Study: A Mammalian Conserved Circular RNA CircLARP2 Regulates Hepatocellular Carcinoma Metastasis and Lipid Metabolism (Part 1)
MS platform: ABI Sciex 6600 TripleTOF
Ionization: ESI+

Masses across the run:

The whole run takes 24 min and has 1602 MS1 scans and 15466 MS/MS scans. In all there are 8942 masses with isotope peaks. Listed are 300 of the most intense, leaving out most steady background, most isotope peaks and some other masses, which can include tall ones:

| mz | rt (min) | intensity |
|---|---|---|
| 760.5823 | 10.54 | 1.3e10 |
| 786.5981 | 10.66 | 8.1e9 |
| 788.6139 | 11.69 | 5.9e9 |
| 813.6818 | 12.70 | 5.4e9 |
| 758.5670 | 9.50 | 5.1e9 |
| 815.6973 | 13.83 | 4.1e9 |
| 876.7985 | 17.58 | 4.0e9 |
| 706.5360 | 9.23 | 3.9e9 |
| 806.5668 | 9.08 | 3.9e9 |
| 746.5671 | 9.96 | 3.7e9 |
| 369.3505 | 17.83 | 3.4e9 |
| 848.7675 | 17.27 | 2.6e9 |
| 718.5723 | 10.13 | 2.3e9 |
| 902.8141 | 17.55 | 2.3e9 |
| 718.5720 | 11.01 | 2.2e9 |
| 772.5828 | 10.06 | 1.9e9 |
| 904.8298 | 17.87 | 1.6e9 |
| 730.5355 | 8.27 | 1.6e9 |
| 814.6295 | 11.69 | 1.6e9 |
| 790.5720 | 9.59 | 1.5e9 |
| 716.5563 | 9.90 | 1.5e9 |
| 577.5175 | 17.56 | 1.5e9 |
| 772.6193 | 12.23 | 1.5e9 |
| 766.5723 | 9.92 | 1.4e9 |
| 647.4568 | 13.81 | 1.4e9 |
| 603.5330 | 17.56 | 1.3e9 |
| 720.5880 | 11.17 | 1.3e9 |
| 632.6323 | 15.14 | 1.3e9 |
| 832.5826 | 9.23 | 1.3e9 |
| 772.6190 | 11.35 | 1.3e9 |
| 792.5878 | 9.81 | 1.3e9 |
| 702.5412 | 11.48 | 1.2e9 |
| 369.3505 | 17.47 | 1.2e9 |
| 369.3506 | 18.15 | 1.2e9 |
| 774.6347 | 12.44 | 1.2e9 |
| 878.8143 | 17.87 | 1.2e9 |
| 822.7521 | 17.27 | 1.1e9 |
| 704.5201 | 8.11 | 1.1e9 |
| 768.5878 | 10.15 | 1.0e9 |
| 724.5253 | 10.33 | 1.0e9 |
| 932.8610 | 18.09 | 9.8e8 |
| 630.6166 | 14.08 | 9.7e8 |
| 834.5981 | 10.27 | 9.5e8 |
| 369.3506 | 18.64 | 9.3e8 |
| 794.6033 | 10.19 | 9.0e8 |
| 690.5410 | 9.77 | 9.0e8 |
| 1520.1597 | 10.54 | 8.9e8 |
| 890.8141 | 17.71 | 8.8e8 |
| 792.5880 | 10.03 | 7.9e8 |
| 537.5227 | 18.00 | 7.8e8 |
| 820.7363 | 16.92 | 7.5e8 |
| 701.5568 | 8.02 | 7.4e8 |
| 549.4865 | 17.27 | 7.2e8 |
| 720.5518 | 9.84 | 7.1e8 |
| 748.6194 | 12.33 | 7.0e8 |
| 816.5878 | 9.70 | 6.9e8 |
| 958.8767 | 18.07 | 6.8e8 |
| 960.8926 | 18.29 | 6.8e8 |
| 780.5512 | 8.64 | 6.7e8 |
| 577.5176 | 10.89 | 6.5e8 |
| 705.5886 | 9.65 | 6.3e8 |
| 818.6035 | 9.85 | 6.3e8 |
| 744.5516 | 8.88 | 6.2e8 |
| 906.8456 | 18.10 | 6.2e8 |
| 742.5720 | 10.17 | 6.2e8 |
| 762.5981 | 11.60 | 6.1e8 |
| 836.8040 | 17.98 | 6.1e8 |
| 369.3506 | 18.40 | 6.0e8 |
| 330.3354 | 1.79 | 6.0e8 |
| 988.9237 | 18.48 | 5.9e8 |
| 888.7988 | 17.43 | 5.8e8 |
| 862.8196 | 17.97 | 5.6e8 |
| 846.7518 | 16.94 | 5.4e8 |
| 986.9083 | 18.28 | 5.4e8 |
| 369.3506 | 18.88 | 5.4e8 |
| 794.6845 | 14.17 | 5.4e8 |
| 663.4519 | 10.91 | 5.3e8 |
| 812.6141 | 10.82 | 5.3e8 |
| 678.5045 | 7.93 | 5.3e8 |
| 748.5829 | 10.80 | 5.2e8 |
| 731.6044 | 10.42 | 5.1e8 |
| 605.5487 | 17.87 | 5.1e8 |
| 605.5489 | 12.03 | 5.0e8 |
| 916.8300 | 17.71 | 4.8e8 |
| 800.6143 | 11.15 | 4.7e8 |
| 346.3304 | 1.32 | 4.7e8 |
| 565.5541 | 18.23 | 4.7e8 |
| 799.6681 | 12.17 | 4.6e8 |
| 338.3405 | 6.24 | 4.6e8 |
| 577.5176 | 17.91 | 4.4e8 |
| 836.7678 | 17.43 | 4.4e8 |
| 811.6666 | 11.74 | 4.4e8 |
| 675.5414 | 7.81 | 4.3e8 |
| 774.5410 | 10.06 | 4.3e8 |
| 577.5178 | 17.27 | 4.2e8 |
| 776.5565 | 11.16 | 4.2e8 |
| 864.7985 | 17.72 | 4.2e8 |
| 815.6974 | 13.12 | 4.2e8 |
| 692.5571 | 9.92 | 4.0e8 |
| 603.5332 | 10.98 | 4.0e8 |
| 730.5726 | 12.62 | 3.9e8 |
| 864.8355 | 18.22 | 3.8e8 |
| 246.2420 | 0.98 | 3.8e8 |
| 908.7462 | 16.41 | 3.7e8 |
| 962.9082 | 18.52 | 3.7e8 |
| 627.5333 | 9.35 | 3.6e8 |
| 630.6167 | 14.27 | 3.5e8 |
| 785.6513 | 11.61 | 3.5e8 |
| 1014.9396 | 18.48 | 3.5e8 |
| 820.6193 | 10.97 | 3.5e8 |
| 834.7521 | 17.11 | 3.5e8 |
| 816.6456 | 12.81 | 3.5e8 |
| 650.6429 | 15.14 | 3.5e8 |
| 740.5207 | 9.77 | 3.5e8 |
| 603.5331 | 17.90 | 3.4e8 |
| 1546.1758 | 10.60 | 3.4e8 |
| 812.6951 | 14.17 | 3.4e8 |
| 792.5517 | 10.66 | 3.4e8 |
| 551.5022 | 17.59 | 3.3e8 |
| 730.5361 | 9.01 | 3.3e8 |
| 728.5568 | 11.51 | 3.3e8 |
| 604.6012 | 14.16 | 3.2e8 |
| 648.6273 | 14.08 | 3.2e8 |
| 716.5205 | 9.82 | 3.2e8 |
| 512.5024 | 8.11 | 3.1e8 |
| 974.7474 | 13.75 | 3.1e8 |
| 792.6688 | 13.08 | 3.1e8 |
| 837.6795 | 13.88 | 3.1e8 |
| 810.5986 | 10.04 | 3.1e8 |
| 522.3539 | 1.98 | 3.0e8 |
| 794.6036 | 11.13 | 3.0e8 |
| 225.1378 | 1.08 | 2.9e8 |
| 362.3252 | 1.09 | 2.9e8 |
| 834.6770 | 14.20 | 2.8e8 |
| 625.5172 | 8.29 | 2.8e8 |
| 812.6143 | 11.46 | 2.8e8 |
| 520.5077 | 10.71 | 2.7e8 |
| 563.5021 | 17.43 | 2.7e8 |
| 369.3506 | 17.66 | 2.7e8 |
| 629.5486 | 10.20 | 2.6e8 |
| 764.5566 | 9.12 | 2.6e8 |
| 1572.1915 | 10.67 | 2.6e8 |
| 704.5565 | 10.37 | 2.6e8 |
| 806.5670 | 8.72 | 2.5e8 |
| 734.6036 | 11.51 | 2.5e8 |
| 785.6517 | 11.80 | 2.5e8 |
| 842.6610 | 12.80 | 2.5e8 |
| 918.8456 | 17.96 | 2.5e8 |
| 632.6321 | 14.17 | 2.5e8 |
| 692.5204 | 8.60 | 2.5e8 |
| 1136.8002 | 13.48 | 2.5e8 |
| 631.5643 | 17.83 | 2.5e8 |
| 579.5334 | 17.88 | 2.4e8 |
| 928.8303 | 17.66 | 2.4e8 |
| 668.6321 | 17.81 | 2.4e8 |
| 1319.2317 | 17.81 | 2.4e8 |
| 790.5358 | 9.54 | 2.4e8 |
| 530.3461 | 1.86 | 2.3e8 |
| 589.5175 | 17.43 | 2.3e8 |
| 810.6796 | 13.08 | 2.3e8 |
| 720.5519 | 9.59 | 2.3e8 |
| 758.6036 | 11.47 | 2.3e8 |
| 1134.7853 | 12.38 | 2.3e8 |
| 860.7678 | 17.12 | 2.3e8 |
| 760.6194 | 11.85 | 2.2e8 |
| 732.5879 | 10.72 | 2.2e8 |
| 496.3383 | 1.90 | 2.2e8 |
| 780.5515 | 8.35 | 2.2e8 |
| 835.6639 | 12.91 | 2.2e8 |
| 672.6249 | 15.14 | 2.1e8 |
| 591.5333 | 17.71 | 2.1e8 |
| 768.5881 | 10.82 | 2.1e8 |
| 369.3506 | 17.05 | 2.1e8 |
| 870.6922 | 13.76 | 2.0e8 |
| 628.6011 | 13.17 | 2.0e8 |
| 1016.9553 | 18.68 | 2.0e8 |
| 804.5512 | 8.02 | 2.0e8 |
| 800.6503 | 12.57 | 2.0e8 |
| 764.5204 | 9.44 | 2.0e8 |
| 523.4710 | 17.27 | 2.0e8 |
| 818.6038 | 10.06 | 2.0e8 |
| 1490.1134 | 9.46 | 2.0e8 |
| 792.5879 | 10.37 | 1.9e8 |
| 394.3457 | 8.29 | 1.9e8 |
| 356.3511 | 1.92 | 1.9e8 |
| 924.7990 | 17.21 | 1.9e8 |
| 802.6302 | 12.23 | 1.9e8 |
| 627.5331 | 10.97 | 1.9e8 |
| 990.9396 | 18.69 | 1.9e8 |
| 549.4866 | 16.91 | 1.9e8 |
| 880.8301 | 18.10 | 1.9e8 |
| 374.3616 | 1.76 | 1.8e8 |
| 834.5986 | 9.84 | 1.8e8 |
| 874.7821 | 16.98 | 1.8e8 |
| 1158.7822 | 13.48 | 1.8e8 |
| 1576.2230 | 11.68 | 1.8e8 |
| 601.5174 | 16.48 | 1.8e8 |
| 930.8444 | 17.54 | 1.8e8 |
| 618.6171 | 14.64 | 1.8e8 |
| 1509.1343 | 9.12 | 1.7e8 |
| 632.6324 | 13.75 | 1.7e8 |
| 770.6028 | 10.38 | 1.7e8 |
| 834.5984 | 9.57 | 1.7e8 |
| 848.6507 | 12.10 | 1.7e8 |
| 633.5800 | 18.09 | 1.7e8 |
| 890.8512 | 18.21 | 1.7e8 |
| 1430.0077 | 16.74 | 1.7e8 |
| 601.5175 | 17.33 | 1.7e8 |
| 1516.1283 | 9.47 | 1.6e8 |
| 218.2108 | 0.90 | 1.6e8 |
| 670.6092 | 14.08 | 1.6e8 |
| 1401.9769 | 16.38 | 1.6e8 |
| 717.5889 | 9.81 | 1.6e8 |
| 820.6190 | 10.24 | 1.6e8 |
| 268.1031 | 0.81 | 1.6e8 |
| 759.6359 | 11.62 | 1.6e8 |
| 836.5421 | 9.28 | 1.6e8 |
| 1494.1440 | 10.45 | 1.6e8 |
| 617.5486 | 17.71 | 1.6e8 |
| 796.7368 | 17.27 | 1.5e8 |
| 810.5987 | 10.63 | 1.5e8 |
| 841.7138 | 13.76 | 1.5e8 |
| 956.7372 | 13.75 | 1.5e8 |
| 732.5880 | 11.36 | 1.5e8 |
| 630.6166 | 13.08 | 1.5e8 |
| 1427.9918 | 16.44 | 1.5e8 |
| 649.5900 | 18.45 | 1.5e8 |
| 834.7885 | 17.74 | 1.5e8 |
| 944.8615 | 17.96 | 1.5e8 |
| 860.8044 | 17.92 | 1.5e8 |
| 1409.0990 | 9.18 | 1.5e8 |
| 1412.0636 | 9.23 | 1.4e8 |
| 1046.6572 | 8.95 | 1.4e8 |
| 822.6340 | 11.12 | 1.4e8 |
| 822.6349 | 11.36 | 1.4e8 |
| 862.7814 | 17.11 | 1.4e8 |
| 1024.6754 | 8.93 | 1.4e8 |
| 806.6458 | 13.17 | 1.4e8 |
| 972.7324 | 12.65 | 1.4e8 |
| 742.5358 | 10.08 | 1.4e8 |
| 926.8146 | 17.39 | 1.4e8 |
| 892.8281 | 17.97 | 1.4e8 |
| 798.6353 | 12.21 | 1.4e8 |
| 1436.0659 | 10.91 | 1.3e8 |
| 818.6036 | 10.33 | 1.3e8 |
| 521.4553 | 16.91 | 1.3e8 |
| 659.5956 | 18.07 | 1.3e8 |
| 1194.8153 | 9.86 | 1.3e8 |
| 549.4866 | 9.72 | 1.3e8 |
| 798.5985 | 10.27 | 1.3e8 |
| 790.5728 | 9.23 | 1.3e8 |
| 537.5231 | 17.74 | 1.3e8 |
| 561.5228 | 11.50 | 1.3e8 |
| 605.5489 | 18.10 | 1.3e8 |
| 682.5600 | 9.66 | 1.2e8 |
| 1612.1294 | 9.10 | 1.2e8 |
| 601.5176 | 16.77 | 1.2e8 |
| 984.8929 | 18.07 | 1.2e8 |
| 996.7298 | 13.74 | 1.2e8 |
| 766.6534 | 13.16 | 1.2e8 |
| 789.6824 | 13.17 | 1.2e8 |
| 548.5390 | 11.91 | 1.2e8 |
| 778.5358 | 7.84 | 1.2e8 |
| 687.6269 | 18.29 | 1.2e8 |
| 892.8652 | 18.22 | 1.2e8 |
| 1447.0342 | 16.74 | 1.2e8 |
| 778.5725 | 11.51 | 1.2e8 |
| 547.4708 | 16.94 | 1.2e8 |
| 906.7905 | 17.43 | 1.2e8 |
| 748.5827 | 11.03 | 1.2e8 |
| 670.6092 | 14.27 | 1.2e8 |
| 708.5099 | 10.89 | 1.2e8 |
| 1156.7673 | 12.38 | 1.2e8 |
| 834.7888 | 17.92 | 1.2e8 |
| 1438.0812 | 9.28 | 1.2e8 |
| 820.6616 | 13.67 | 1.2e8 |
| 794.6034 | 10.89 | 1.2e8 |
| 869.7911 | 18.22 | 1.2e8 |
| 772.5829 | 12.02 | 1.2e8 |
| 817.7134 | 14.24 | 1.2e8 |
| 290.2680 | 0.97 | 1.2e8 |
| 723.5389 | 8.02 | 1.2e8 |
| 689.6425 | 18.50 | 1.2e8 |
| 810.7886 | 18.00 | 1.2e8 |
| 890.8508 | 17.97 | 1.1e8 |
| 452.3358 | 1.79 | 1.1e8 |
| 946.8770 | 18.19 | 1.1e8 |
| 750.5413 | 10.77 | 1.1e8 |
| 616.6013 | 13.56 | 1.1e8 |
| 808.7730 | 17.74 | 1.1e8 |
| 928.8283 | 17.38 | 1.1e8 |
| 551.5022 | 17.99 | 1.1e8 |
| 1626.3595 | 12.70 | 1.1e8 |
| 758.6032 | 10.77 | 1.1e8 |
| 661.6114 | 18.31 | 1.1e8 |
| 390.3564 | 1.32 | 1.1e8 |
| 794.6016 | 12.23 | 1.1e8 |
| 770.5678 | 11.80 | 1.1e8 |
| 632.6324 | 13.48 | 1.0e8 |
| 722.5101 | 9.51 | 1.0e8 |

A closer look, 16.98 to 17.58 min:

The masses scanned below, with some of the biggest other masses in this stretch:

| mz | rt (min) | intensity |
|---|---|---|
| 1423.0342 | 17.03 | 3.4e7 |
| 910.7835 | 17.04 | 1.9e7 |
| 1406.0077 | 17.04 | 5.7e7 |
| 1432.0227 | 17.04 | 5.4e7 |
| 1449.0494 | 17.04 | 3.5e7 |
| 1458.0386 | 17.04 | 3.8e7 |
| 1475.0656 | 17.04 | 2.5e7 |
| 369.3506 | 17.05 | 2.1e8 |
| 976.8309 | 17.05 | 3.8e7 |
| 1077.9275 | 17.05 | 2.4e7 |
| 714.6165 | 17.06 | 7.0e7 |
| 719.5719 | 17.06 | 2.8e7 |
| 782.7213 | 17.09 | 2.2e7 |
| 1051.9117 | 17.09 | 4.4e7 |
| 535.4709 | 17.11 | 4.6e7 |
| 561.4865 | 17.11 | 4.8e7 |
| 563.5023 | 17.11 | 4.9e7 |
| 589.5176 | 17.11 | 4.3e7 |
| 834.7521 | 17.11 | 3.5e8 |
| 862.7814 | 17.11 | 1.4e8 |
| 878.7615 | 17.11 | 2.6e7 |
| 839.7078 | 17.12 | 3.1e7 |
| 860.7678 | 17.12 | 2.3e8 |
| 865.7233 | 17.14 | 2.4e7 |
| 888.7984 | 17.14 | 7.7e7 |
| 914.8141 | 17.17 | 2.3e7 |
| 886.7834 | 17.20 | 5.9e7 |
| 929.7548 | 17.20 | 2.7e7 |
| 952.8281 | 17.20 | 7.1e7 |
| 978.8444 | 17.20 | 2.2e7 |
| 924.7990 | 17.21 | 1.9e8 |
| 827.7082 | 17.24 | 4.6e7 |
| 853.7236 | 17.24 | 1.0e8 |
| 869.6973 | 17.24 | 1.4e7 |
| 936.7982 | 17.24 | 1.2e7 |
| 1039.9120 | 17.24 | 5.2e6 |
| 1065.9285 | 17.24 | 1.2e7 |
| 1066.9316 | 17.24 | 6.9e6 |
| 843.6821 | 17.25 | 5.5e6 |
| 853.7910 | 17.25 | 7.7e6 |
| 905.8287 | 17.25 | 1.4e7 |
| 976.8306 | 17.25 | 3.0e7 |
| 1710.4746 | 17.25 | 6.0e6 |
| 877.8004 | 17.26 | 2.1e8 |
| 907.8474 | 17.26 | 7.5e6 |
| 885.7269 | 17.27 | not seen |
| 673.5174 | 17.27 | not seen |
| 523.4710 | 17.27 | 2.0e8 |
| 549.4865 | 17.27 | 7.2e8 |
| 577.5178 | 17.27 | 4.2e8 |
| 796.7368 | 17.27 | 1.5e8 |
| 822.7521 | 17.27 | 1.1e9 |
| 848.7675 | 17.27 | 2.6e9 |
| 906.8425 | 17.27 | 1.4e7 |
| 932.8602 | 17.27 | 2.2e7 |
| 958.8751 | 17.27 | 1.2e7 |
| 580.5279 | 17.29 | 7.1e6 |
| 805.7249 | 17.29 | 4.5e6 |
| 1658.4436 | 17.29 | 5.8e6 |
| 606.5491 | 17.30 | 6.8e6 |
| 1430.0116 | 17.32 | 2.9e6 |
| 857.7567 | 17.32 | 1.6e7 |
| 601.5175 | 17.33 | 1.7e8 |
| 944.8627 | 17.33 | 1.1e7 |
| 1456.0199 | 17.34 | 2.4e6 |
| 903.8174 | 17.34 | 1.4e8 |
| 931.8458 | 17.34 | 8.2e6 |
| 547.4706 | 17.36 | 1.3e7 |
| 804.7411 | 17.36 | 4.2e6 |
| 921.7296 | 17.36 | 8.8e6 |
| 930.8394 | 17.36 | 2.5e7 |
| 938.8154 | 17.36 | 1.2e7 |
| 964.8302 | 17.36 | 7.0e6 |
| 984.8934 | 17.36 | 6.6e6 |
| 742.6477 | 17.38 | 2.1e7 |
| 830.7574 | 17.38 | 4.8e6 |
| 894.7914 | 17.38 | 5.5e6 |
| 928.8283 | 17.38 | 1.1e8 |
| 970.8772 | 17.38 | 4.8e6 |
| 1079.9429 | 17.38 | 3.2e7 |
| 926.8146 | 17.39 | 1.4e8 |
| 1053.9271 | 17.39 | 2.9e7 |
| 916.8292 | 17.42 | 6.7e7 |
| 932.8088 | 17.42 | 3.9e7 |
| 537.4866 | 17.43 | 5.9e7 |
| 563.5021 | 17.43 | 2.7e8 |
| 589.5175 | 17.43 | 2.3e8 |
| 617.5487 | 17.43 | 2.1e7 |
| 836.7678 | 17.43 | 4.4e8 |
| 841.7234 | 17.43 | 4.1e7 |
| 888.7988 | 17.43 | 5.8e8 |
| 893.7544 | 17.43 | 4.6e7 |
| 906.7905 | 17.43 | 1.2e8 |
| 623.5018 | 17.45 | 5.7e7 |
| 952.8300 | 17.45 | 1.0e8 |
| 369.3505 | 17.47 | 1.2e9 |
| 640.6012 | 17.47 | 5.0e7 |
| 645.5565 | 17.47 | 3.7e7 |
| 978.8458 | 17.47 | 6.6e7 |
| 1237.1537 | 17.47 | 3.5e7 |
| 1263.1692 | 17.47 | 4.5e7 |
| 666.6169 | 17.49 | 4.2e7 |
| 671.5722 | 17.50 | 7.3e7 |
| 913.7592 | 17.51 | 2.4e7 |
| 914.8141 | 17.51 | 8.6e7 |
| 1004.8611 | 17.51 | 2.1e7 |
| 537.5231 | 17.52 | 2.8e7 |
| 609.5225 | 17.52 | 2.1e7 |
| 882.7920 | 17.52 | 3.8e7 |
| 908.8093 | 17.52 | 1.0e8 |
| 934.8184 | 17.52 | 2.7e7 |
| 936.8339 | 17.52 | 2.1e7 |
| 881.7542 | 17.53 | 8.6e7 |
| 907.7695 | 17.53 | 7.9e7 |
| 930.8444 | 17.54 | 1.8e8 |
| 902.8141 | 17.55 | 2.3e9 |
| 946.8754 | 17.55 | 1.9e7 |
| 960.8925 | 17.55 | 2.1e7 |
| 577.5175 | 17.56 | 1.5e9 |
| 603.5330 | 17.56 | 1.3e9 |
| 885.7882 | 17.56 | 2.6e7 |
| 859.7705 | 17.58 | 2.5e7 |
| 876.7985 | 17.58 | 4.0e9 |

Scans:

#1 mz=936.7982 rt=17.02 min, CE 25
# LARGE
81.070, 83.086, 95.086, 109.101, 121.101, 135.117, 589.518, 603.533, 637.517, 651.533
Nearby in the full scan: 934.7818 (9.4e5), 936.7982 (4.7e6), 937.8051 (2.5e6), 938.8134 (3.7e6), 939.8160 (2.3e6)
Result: Level 3: TG 57:7 | C60H102O6 | [M+NH4]+.
Assigned peaks:
  81.070 C6H9+
  83.086 C6H11+
  95.086 C7H11+
  109.101 C8H13+
  121.101 C9H13+
  135.117 C10H15+
  589.518 C38H69O4+
  603.533 C39H71O4+
  651.533 C43H71O4+

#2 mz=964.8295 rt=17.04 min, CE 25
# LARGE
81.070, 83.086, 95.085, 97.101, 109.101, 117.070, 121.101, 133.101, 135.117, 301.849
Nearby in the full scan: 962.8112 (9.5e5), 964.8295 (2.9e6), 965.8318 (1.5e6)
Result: The ion is C62H110NO6+.
Assigned peaks:
  81.070 C6H9+
  83.086 C6H11+
  95.085 C7H11+
  97.101 C7H13+
  109.101 C8H13+
  117.070 C9H9+
  121.101 C9H13+
  133.101 C10H13+
  135.117 C10H15+

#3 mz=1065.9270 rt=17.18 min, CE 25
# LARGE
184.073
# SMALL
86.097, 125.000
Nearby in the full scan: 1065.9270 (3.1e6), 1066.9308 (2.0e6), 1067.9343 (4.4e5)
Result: Tentatively CCCCCCCCC=CCCCCCCCCCCCCCC(=O)NC(COP(=O)(O)OCC[N+](C)(C)C)C(C=CCCCCCCCCCCCC)OC(=O)CCCCCCCCCCCCCCCCC or a related isomer (C64H125N2O7P, [M+H]+).
Assigned peaks:
  184.073 C5H15NO4P+

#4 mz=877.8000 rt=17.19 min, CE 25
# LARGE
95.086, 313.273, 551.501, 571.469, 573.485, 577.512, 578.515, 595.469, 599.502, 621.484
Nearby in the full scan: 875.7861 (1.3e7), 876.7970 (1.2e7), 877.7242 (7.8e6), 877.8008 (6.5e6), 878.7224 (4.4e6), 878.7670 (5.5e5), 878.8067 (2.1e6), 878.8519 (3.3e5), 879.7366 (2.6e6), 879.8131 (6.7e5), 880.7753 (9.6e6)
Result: Small ions: 95.086 C7H11+. No confident formula. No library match. The spectrum may be mixed.

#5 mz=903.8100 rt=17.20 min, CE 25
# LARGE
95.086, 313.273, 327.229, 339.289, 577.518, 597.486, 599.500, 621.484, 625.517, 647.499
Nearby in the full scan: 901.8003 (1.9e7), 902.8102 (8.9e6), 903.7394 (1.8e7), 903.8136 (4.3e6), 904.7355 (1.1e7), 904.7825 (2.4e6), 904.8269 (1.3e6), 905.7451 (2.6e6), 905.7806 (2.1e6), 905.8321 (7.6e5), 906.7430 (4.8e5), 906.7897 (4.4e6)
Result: The ion is C56H107N2O6+. Another ion of the same compound would help confirm this. The spectrum may be mixed.
Assigned peaks:
  95.086 C7H11+
  327.229 C17H31N2O4+
  339.289 C21H39O3+
  577.518 C37H69O4+
  599.500 C34H67N2O6+
  621.484 C36H65N2O6+
  625.517 C36H69N2O6+

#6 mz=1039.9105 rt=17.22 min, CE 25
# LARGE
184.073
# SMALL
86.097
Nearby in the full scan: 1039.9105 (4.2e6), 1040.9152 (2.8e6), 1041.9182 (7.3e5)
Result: Ion formula probably C62H124N2O7P+.
Assigned peaks:
  86.097 C5H12N+
  184.073 C5H15NO4P+

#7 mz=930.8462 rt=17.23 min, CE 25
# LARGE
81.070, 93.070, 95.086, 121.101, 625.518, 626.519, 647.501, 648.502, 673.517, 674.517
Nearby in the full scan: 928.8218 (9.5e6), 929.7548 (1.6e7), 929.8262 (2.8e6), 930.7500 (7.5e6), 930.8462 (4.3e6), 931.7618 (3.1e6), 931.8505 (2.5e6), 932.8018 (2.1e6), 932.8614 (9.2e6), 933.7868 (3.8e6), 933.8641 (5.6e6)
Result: Ion formula probably C59H112NO6+. The spectrum may be mixed.

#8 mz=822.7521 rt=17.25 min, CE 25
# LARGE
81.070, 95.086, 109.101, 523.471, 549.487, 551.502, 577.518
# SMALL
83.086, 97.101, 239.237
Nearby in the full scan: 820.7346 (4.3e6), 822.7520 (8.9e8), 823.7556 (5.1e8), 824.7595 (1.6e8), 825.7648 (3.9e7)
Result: [M+NH4]+ of TG 48:1, C51H96O6 (rule-based lipid annotation).
Assigned peaks:
  81.070 C6H9+
  83.086 C6H11+
  95.086 C7H11+
  97.101 C7H13+
  109.101 C8H13+
  239.237 C16H31O+
  523.471 C33H63O4+
  549.487 C35H65O4+
  551.502 C35H67O4+
  577.518 C37H69O4+

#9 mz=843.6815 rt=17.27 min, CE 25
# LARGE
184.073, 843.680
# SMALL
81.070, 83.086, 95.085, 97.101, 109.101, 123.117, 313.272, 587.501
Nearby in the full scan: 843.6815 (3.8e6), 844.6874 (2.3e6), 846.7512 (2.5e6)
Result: Appears at about the same time as scan 8, and the two masses fit one molecule, C51H96O6, as [M+NH4]+ there and [M+K]+ here. From this scan alone: Small ions: 123.117 C9H15+, 109.101 C8H13+, 97.101 C7H13+, 95.085 C7H11+, 83.086 C6H11+, 81.070 C6H9+. No confident formula. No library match.

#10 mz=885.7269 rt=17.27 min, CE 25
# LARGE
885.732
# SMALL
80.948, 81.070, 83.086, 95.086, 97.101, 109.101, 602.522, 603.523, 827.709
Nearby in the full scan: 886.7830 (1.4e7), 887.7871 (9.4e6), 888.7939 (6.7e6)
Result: Small ions: 109.101 C8H13+, 97.101 C7H13+, 95.086 C7H11+, 83.086 C6H11+, 81.070 C6H9+. No confident formula. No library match.

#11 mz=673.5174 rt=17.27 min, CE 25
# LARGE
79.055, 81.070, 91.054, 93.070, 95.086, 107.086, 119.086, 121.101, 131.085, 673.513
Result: Tentative formulas, best first: C45H69O4+, score 0.56. The first would be C45H68O4 as [M+H]+. If C45H69O4+: assigned product ions: 131.085 C10H11+, 121.101 C9H13+, 119.086 C9H11+, 107.086 C8H11+, 95.086 C7H11+, 93.070 C7H9+, 91.054 C7H7+, 81.070 C6H9+, 79.055 C6H7+. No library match.

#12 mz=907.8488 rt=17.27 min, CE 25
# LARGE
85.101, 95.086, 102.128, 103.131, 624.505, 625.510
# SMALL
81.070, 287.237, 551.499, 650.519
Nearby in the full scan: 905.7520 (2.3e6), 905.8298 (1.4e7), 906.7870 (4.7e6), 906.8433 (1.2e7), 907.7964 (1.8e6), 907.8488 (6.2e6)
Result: Small ions: 102.128 C6H16N+, 95.086 C7H11+, 85.101 C6H13+, 81.070 C6H9+. No confident formula. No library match.

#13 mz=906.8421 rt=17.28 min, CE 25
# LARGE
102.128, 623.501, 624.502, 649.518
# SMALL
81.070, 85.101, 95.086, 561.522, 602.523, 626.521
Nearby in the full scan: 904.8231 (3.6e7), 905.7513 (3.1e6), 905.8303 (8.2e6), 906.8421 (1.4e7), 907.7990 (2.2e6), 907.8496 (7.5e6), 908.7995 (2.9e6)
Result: Ion formula probably C57H112NO6+.
Assigned peaks:
  81.070 C6H9+
  85.101 C6H13+
  95.086 C7H11+

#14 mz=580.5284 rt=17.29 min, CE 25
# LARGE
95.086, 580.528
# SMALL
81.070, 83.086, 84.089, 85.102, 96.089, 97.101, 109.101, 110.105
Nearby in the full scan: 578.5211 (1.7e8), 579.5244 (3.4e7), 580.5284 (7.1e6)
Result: The ion is C36H70NO4+. Another ion of the same compound would help confirm this.
Assigned peaks:
  81.070 C6H9+
  83.086 C6H11+
  85.102 C6H13+
  95.086 C7H11+
  97.101 C7H13+
  109.101 C8H13+
  580.528 precursor

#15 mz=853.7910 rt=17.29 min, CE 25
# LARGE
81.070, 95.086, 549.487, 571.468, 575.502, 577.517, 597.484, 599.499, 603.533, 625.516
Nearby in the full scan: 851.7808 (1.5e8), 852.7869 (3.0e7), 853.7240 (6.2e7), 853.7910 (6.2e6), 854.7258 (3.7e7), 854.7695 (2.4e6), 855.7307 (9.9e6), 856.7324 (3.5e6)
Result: Small ions: 95.086 C7H11+, 81.070 C6H9+. No confident formula. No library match. The spectrum may be mixed.

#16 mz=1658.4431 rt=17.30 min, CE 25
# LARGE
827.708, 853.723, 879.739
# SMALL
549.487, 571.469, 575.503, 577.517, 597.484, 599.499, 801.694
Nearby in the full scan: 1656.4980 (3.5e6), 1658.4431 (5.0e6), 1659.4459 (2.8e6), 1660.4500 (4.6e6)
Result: The ion is C106H193O12+. Another ion of the same compound would help confirm this. Much of the strong signal is not assigned to this ion.

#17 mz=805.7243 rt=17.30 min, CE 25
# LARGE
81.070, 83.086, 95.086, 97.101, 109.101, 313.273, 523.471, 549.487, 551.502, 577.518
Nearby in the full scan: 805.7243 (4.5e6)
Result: Elutes with scan 8, and together they fit one molecule, C51H96O6, as [M+NH4]+ there and [M+H]+ here. Without that clue: Small ions: 109.101 C8H13+, 97.101 C7H13+, 95.086 C7H11+, 83.086 C6H11+, 81.070 C6H9+. No confident formula. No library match.

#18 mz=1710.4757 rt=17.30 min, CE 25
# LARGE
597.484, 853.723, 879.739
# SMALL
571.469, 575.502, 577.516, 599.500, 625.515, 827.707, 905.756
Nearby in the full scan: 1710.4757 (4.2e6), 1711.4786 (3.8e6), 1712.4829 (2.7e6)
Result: Ion formula probably C110H197O12+. Another ion of the same compound would help confirm this. Much of the strong signal is not assigned to this ion.

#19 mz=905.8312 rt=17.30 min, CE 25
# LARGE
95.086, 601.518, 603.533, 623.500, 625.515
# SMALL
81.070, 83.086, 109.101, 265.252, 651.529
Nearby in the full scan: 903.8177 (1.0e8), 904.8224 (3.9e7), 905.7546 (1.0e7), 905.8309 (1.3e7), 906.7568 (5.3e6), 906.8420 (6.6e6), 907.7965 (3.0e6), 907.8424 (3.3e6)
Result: Small ions: 109.101 C8H13+, 95.086 C7H11+, 83.086 C6H11+, 81.070 C6H9+. No confident formula. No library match.

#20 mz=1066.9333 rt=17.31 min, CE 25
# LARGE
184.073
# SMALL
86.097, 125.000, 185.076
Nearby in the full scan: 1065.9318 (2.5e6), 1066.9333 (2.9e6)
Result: Ion formula probably C64H126N2O7P+. The selected precursor is its M+1 isotope peak.

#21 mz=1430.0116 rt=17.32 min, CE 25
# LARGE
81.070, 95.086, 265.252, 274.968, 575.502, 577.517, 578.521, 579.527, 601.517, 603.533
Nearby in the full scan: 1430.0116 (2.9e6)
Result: The ion is C79H147O17P2+. Much of the strong signal is not assigned to this ion.

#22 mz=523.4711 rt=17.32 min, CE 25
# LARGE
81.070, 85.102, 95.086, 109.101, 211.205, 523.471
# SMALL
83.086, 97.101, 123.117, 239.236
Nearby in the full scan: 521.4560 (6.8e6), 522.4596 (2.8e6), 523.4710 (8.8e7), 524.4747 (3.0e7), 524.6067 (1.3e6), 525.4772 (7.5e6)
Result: Appears at about the same time as scan 8, whose fragments include this mass, so it may be a piece formed before the scan. From this scan alone: Ion formula probably C33H63O4+.
Assigned peaks:
  81.070 C6H9+
  83.086 C6H11+
  85.102 C6H13+
  95.086 C7H11+
  97.101 C7H13+
  109.101 C8H13+
  123.117 C9H15+
  211.205 C14H27O+
  239.236 C16H31O+
  523.471 precursor

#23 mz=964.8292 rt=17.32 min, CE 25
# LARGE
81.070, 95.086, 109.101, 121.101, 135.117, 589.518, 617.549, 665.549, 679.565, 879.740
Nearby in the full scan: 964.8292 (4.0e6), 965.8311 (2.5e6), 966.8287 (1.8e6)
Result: Lipid: TG 59:7 (C62H106O6, [M+NH4]+).
Assigned peaks:
  81.070 C6H9+
  95.086 C7H11+
  109.101 C8H13+
  121.101 C9H13+
  135.117 C10H15+
  589.518 C38H69O4+
  617.549 C40H73O4+
  665.549 C44H73O4+
  679.565 C45H75O4+

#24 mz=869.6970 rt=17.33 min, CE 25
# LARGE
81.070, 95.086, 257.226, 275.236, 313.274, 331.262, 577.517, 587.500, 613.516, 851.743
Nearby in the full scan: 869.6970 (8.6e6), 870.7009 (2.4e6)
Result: Ion formula probably C53H98KO6+.
Assigned peaks:
  81.070 C6H9+
  95.086 C7H11+
  257.226 C19H29+
  275.236 C19H31O+
  313.274 C19H37O3+

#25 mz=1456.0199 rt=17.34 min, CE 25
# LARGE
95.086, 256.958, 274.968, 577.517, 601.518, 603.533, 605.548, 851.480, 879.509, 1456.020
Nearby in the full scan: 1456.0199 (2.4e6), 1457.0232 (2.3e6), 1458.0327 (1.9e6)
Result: Small ions: 95.086 C7H11+. No confident formula. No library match.

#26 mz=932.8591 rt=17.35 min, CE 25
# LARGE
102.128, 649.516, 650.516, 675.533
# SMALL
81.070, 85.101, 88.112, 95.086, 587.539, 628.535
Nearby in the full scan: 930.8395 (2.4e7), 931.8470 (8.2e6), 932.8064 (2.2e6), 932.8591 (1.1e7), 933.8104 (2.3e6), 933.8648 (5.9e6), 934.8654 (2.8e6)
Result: Ion formula probably C59H114NO6+. A better scan would help confirm this.
Assigned peaks:
  81.070 C6H9+
  85.101 C6H13+
  95.086 C7H11+
  587.539 C39H71O3+

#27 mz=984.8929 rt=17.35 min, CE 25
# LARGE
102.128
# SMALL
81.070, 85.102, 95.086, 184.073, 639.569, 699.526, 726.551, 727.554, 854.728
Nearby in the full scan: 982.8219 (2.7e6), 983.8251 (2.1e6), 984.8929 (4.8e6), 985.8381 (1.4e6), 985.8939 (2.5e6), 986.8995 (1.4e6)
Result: The ion is C63H118NO6+. Likely class: Glycerolipids.
Assigned peaks:
  85.102 C6H13+

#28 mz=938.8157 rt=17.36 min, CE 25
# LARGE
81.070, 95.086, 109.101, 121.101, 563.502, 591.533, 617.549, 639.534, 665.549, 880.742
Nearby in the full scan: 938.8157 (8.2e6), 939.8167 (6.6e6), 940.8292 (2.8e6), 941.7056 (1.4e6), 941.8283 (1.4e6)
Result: Lipid: TG 57:6 (C60H104O6, [M+NH4]+).
Assigned peaks:
  81.070 C6H9+
  95.086 C7H11+
  109.101 C8H13+
  121.101 C9H13+
  591.533 C38H71O4+
  617.549 C40H73O4+
  639.534 C42H71O4+
  665.549 C44H73O4+

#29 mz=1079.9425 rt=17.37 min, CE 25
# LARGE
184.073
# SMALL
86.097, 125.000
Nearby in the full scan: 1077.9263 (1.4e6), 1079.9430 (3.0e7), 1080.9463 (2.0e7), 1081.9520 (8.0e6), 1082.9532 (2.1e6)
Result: Ion formula probably C65H128N2O7P+.
Assigned peaks:
  184.073 C5H15NO4P+

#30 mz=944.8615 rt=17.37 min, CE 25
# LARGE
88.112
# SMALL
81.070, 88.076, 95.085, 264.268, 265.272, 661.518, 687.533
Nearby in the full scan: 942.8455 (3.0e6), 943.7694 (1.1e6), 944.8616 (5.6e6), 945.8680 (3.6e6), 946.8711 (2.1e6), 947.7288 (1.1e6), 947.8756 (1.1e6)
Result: Ion formula probably C60H114NO6+.
Assigned peaks:
  264.268 C18H34N+

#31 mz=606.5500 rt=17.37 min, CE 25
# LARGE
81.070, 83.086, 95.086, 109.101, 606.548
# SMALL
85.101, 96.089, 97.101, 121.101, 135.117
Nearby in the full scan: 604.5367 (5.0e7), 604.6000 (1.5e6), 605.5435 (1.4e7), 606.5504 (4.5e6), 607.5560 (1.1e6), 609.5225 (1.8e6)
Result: Small ions: 135.117 C10H15+, 121.101 C9H13+, 109.101 C8H13+, 97.101 C7H13+, 95.086 C7H11+, 85.101 C6H13+, 83.086 C6H11+, 81.070 C6H9+. No confident formula. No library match.

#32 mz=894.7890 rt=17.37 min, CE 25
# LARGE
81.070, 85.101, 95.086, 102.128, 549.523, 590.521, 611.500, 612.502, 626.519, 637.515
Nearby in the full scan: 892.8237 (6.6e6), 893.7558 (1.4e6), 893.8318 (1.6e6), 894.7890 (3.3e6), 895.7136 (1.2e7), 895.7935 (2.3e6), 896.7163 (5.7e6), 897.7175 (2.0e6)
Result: Ion formula probably C58H104NO5+. Another ion of the same compound would help confirm this.
Assigned peaks:
  81.070 C6H9+
  85.101 C6H13+
  95.086 C7H11+
  102.128 C6H16N+
  549.523 C36H69O3+

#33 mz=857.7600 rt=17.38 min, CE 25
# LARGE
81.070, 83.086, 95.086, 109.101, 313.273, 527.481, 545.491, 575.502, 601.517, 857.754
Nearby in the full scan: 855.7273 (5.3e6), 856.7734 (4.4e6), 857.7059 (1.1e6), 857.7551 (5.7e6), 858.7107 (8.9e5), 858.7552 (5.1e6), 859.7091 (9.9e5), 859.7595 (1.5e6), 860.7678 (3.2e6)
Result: Small ions: 109.101 C8H13+, 95.086 C7H11+, 83.086 C6H11+, 81.070 C6H9+. No confident formula. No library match.

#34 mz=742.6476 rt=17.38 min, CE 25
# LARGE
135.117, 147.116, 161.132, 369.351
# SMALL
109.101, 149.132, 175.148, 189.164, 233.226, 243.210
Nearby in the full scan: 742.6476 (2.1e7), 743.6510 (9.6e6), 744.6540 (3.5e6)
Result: Lipid: CE 24:6 (C51H80O2, [M+NH4]+). The chain is known only by its carbons and double bonds.
Assigned peaks:
  109.101 C8H13+
  135.117 C10H15+
  147.116 C11H15+
  149.132 C11H17+
  161.132 C12H17+
  175.148 C13H19+
  189.164 C14H21+
  233.226 C17H29+
  369.351 C27H45+

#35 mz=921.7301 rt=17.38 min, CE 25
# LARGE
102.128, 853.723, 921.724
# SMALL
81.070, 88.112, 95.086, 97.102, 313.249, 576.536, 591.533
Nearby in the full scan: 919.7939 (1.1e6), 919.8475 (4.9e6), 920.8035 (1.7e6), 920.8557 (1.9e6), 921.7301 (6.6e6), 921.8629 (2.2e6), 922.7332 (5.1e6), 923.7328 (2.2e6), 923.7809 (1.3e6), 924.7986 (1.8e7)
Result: Small ions: 102.128 C6H16N+, 97.102 C7H13+, 95.086 C7H11+, 88.112 C5H14N+, 81.070 C6H9+. No confident formula. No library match.

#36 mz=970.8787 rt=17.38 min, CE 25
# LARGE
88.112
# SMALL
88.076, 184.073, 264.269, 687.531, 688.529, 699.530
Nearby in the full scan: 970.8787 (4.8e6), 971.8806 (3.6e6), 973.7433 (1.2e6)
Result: The ion is C62H116NO6+. Likely class: Glycerolipids.

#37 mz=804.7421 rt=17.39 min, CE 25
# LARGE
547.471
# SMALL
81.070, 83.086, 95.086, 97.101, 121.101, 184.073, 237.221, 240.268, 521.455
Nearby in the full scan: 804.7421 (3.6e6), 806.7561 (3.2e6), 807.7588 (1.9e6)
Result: Likely formula C51H94O5 ([M+NH4]+, ion C51H98NO5+). Likely class: Glycerolipids.
Assigned peaks:
  81.070 C6H9+
  83.086 C6H11+
  95.086 C7H11+
  97.101 C7H13+
  121.101 C9H13+
  237.221 C16H29O+
  240.268 C16H34N+
  521.455 C33H61O4+
  547.471 C35H63O4+

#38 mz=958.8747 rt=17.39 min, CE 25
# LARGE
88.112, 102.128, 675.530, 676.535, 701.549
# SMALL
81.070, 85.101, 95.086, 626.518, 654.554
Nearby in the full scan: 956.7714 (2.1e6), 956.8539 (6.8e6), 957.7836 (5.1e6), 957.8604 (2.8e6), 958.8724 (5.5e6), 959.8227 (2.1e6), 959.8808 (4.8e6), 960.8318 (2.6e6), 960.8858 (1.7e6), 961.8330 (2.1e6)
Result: Ion formula probably C61H116NO6+. A better scan would help confirm this.
Assigned peaks:
  81.070 C6H9+
  85.101 C6H13+
  95.086 C7H11+

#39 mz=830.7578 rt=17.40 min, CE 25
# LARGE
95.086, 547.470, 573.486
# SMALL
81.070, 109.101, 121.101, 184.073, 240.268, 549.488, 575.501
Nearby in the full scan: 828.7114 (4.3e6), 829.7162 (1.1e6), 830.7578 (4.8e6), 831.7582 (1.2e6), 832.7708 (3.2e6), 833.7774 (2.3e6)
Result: Likely formula C53H96O5 ([M+NH4]+, ion C53H100NO5+). Likely class: Glycerolipids.
Assigned peaks:
  81.070 C6H9+
  95.086 C7H11+
  109.101 C8H13+
  121.101 C9H13+
  240.268 C16H34N+
  549.488 C35H65O4+
  573.486 C37H65O4+

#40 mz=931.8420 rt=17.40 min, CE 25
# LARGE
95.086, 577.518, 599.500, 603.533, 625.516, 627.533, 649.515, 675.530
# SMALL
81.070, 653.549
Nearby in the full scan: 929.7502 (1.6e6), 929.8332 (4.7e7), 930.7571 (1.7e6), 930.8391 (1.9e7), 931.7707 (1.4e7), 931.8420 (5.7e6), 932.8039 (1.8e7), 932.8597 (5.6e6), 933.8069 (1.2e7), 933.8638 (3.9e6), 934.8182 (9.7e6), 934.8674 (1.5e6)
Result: The ion is C58H111N2O6+. Another ion of the same compound would help confirm this.
Assigned peaks:
  81.070 C6H9+
  95.086 C7H11+
  577.518 C37H69O4+
  599.500 C34H67N2O6+
  603.533 C39H71O4+
  625.516 C36H69N2O6+
  627.533 C36H71N2O6+
  649.515 C38H69N2O6+
  653.549 C38H73N2O6+

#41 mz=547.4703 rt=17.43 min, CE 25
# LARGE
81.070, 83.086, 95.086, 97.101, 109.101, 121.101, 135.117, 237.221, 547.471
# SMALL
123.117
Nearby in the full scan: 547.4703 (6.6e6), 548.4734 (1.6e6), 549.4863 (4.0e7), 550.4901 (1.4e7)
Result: Ion formula probably C35H63O4+.
Assigned peaks:
  81.070 C6H9+
  83.086 C6H11+
  95.086 C7H11+
  97.101 C7H13+
  109.101 C8H13+
  121.101 C9H13+
  123.117 C9H15+
  135.117 C10H15+
  237.221 C16H29O+
  547.471 precursor

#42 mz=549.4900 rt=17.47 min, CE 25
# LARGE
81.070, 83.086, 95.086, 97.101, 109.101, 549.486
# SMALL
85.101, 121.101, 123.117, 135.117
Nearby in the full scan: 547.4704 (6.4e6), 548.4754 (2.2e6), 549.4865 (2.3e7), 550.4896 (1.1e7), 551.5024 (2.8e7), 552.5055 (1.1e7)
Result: This mass peaks at the same time as that of scan 8, whose fragments include this mass, so it may be a piece broken off in the ion source. From this scan alone: Small ions: 135.117 C10H15+, 123.117 C9H15+, 121.101 C9H13+, 109.101 C8H13+, 97.101 C7H13+, 95.086 C7H11+, 85.101 C6H13+, 83.086 C6H11+, 81.070 C6H9+. No confident formula. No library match.

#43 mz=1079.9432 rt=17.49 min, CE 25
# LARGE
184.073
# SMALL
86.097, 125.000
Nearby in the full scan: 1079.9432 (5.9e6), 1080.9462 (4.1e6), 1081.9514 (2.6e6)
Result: Ion formula probably C65H128N2O7P+.
Assigned peaks:
  184.073 C5H15NO4P+

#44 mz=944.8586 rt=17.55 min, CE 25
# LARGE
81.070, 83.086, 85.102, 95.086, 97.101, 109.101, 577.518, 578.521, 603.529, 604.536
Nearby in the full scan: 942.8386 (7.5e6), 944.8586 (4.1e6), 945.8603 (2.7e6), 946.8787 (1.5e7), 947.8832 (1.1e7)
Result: Ion formula probably C60H114NO6+. A better scan would help confirm this.

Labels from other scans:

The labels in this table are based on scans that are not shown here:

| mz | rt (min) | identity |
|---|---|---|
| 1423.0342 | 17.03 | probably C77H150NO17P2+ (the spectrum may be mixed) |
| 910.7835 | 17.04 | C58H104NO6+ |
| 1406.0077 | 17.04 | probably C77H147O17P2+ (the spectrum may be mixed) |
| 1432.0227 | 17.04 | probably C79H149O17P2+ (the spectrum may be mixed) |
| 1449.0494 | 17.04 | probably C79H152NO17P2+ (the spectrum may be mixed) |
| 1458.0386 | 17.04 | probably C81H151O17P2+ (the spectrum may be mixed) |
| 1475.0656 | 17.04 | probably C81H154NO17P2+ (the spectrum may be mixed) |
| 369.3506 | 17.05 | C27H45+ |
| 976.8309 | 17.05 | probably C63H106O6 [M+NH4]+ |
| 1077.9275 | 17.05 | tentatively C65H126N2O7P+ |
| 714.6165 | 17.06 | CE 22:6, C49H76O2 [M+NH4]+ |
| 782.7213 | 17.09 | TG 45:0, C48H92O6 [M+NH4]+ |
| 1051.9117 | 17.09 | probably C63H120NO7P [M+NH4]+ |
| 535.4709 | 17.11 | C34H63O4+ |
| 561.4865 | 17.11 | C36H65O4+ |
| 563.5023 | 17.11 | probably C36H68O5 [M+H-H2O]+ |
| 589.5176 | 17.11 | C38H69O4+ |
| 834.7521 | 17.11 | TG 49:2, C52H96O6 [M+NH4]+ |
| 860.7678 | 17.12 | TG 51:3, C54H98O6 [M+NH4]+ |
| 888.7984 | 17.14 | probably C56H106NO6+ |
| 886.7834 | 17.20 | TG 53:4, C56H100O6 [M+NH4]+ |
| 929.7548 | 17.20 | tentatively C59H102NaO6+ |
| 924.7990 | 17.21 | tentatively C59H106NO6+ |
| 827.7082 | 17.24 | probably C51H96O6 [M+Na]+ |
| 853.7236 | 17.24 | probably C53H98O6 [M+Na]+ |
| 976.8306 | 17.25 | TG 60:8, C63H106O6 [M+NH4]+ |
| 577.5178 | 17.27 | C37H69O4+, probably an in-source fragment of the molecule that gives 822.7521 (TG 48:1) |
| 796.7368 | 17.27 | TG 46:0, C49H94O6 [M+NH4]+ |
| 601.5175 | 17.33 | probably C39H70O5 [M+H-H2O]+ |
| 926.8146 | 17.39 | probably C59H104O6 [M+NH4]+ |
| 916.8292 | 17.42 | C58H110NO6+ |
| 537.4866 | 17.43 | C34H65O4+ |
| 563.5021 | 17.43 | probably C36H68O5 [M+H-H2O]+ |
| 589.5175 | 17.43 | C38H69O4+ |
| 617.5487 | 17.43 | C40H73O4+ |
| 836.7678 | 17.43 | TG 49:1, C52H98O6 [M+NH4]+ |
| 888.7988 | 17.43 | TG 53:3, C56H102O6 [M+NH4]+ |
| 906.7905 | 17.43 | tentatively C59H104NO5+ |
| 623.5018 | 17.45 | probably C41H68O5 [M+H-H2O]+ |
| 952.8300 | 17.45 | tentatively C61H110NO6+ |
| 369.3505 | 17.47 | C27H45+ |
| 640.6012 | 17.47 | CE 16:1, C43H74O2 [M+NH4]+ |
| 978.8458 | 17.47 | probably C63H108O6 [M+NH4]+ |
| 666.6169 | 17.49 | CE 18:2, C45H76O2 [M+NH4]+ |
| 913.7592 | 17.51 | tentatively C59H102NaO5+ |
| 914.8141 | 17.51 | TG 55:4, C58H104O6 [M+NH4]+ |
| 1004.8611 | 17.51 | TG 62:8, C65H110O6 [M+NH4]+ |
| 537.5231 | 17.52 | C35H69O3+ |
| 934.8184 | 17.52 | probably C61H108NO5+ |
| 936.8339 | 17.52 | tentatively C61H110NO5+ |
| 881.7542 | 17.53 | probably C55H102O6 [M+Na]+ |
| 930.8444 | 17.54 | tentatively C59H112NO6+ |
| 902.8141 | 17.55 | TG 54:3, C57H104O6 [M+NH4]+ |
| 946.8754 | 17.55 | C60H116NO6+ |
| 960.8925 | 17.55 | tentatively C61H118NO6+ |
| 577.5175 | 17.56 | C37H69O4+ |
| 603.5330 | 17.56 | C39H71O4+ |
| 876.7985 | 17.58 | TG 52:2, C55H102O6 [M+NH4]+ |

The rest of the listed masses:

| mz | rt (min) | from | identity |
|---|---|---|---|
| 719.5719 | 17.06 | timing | probably [M+Na]+ of the molecule that gives 714.6165 (CE 22:6) |
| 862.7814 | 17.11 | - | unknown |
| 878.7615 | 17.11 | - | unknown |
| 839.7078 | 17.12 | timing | probably [M+Na]+ of the molecule that gives 834.7521 (TG 49:2) |
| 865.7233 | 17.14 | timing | probably [M+Na]+ of the molecule that gives 860.7678 (TG 51:3) |
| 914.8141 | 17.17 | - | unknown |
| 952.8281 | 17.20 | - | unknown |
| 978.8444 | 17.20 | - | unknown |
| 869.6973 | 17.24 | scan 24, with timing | probably [M+K]+ of the molecule that gives 853.7236 (C53H98O6) |
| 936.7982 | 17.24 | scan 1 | TG 57:7, C60H102O6 [M+NH4]+ |
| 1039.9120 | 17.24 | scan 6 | tentatively C62H124N2O7P+ |
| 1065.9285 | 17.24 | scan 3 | tentatively CCCCCCCCC=CCCCCCCCCCCCCCC(=O)NC(COP(=O)(O)OCC[N+](C)(C)C)C(C=CCCCCCCCCCCCC)OC(=O)CCCCCCCCCCCCCCCCC or an isomer, C64H125N2O7P [M+H]+ |
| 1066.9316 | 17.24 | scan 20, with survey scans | probably an isotope peak of 1065.9285 |
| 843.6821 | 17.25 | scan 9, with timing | probably [M+K]+ of the molecule that gives 822.7521 (TG 48:1) |
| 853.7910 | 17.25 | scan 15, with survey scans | probably an isotope peak of 848.7675 |
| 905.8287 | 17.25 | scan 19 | unknown |
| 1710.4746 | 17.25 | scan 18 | tentatively C110H197O12+ (the spectrum may be mixed) |
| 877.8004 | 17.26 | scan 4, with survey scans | probably an isotope peak of 874.7831 |
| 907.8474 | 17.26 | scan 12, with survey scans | probably an isotope peak of 906.8425 |
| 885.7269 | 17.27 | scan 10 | unknown |
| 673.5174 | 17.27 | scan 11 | unknown |
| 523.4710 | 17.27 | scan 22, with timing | C33H63O4+, probably an in-source fragment of the molecule that gives 822.7521 (TG 48:1) |
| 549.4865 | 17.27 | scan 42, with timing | probably an in-source fragment of the molecule that gives 822.7521 (TG 48:1) |
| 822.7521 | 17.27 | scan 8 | TG 48:1, C51H96O6 [M+NH4]+ |
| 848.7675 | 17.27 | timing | probably [M+NH4]+ of the molecule that gives 853.7236 (C53H98O6) |
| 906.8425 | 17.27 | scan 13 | tentatively C57H112NO6+ |
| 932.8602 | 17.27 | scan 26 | tentatively C59H114NO6+ |
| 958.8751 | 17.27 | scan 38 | tentatively C61H116NO6+ |
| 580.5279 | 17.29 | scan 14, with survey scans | probably an isotope peak of 577.5178, and not the ion that its scan alone suggests |
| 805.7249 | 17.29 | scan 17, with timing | probably [M+H]+ of the molecule that gives 822.7521 (TG 48:1) |
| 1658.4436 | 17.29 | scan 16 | probably C106H193O12+ (the spectrum may be mixed) |
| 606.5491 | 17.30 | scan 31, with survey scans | probably an isotope peak of 603.5332 |
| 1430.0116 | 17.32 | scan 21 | probably C79H147O17P2+ (the spectrum may be mixed) |
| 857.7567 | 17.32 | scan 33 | unknown |
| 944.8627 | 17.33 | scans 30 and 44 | tentatively C60H114NO6+ |
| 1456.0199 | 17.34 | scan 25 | unknown |
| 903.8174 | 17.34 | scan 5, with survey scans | probably an isotope peak of 902.8123, and not the ion that its scan alone suggests |
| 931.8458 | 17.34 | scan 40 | probably C58H111N2O6+ |
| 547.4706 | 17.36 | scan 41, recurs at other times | tentatively C35H63O4+ (perhaps background, or a peak's tail) |
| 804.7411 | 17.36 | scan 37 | probably C51H94O5 [M+NH4]+ |
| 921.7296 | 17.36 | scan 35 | unknown |
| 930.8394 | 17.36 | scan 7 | tentatively C59H112NO6+ (the spectrum may be mixed) |
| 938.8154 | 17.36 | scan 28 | TG 57:6, C60H104O6 [M+NH4]+ |
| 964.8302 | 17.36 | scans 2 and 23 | TG 59:7, C62H106O6 [M+NH4]+ |
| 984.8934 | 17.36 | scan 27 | C63H118NO6+ |
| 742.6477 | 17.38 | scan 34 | CE 24:6, C51H80O2 [M+NH4]+ |
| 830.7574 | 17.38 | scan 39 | probably C53H96O5 [M+NH4]+ |
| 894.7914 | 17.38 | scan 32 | tentatively C58H104NO5+ |
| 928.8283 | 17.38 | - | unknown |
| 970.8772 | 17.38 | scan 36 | C62H116NO6+ |
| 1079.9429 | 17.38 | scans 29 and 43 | tentatively C65H128N2O7P+ |
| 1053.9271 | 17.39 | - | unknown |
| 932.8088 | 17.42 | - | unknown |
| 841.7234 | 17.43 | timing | probably [M+Na]+ of the molecule that gives 836.7678 (TG 49:1) |
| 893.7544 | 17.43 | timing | probably [M+Na]+ of the molecule that gives 888.7988 (TG 53:3) |
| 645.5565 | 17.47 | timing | probably [M+Na]+ of the molecule that gives 640.6012 (CE 16:1) |
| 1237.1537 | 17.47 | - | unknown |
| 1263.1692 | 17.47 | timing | probably [2M+NH4]+ of the molecule that gives 640.6012 (CE 16:1) |
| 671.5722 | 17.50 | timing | probably [M+Na]+ of the molecule that gives 666.6169 (CE 18:2) |
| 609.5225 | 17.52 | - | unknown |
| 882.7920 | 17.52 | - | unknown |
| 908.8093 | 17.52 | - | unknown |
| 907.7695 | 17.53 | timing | probably [M+Na]+ of the molecule that gives 902.8141 (TG 54:3) |
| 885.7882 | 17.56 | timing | probably [M+H]+ of the molecule that gives 902.8141 (TG 54:3) |
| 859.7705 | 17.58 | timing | probably [M+H]+ of the molecule that gives 876.7985 (TG 52:2) |

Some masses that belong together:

- At 17.06 min, 2 masses probably come from one molecule, CE 22:6 (C49H76O2): 714.6165 [M+NH4]+ and 719.5719 [M+Na]+.
- At 17.11 min, 2 masses probably come from one molecule, TG 49:2 (C52H96O6): 834.7521 [M+NH4]+ and 839.7078 [M+Na]+.
- At 17.12 min, 2 masses probably come from one molecule, TG 51:3 (C54H98O6): 860.7678 [M+NH4]+ and 865.7233 [M+Na]+.
- At 17.24 min, 3 masses probably come from one molecule, C53H98O6: 853.7236 [M+Na]+, 848.7675 [M+NH4]+ and 869.6973 [M+K]+.
- At 17.27 min, 6 masses probably come from one molecule, TG 48:1 (C51H96O6): 822.7521 [M+NH4]+, 805.7249 [M+H]+, 843.6821 [M+K]+, 523.4710 fragment, 549.4865 fragment and 577.5178 fragment.
- At 17.43 min, 2 masses probably come from one molecule, TG 53:3 (C56H102O6): 888.7988 [M+NH4]+ and 893.7544 [M+Na]+.
- At 17.43 min, 2 masses probably come from one molecule, TG 49:1 (C52H98O6): 836.7678 [M+NH4]+ and 841.7234 [M+Na]+.
- At 17.47 min, 3 masses probably come from one molecule, CE 16:1 (C43H74O2): 640.6012 [M+NH4]+, 645.5565 [M+Na]+ and 1263.1692 [2M+NH4]+.
- At 17.49 min, 2 masses probably come from one molecule, CE 18:2 (C45H76O2): 666.6169 [M+NH4]+ and 671.5722 [M+Na]+.
- At 17.55 min, 3 masses probably come from one molecule, TG 54:3 (C57H104O6): 902.8141 [M+NH4]+, 885.7882 [M+H]+ and 907.7695 [M+Na]+.
- At 17.58 min, 2 masses probably come from one molecule, TG 52:2 (C55H102O6): 876.7985 [M+NH4]+ and 859.7705 [M+H]+.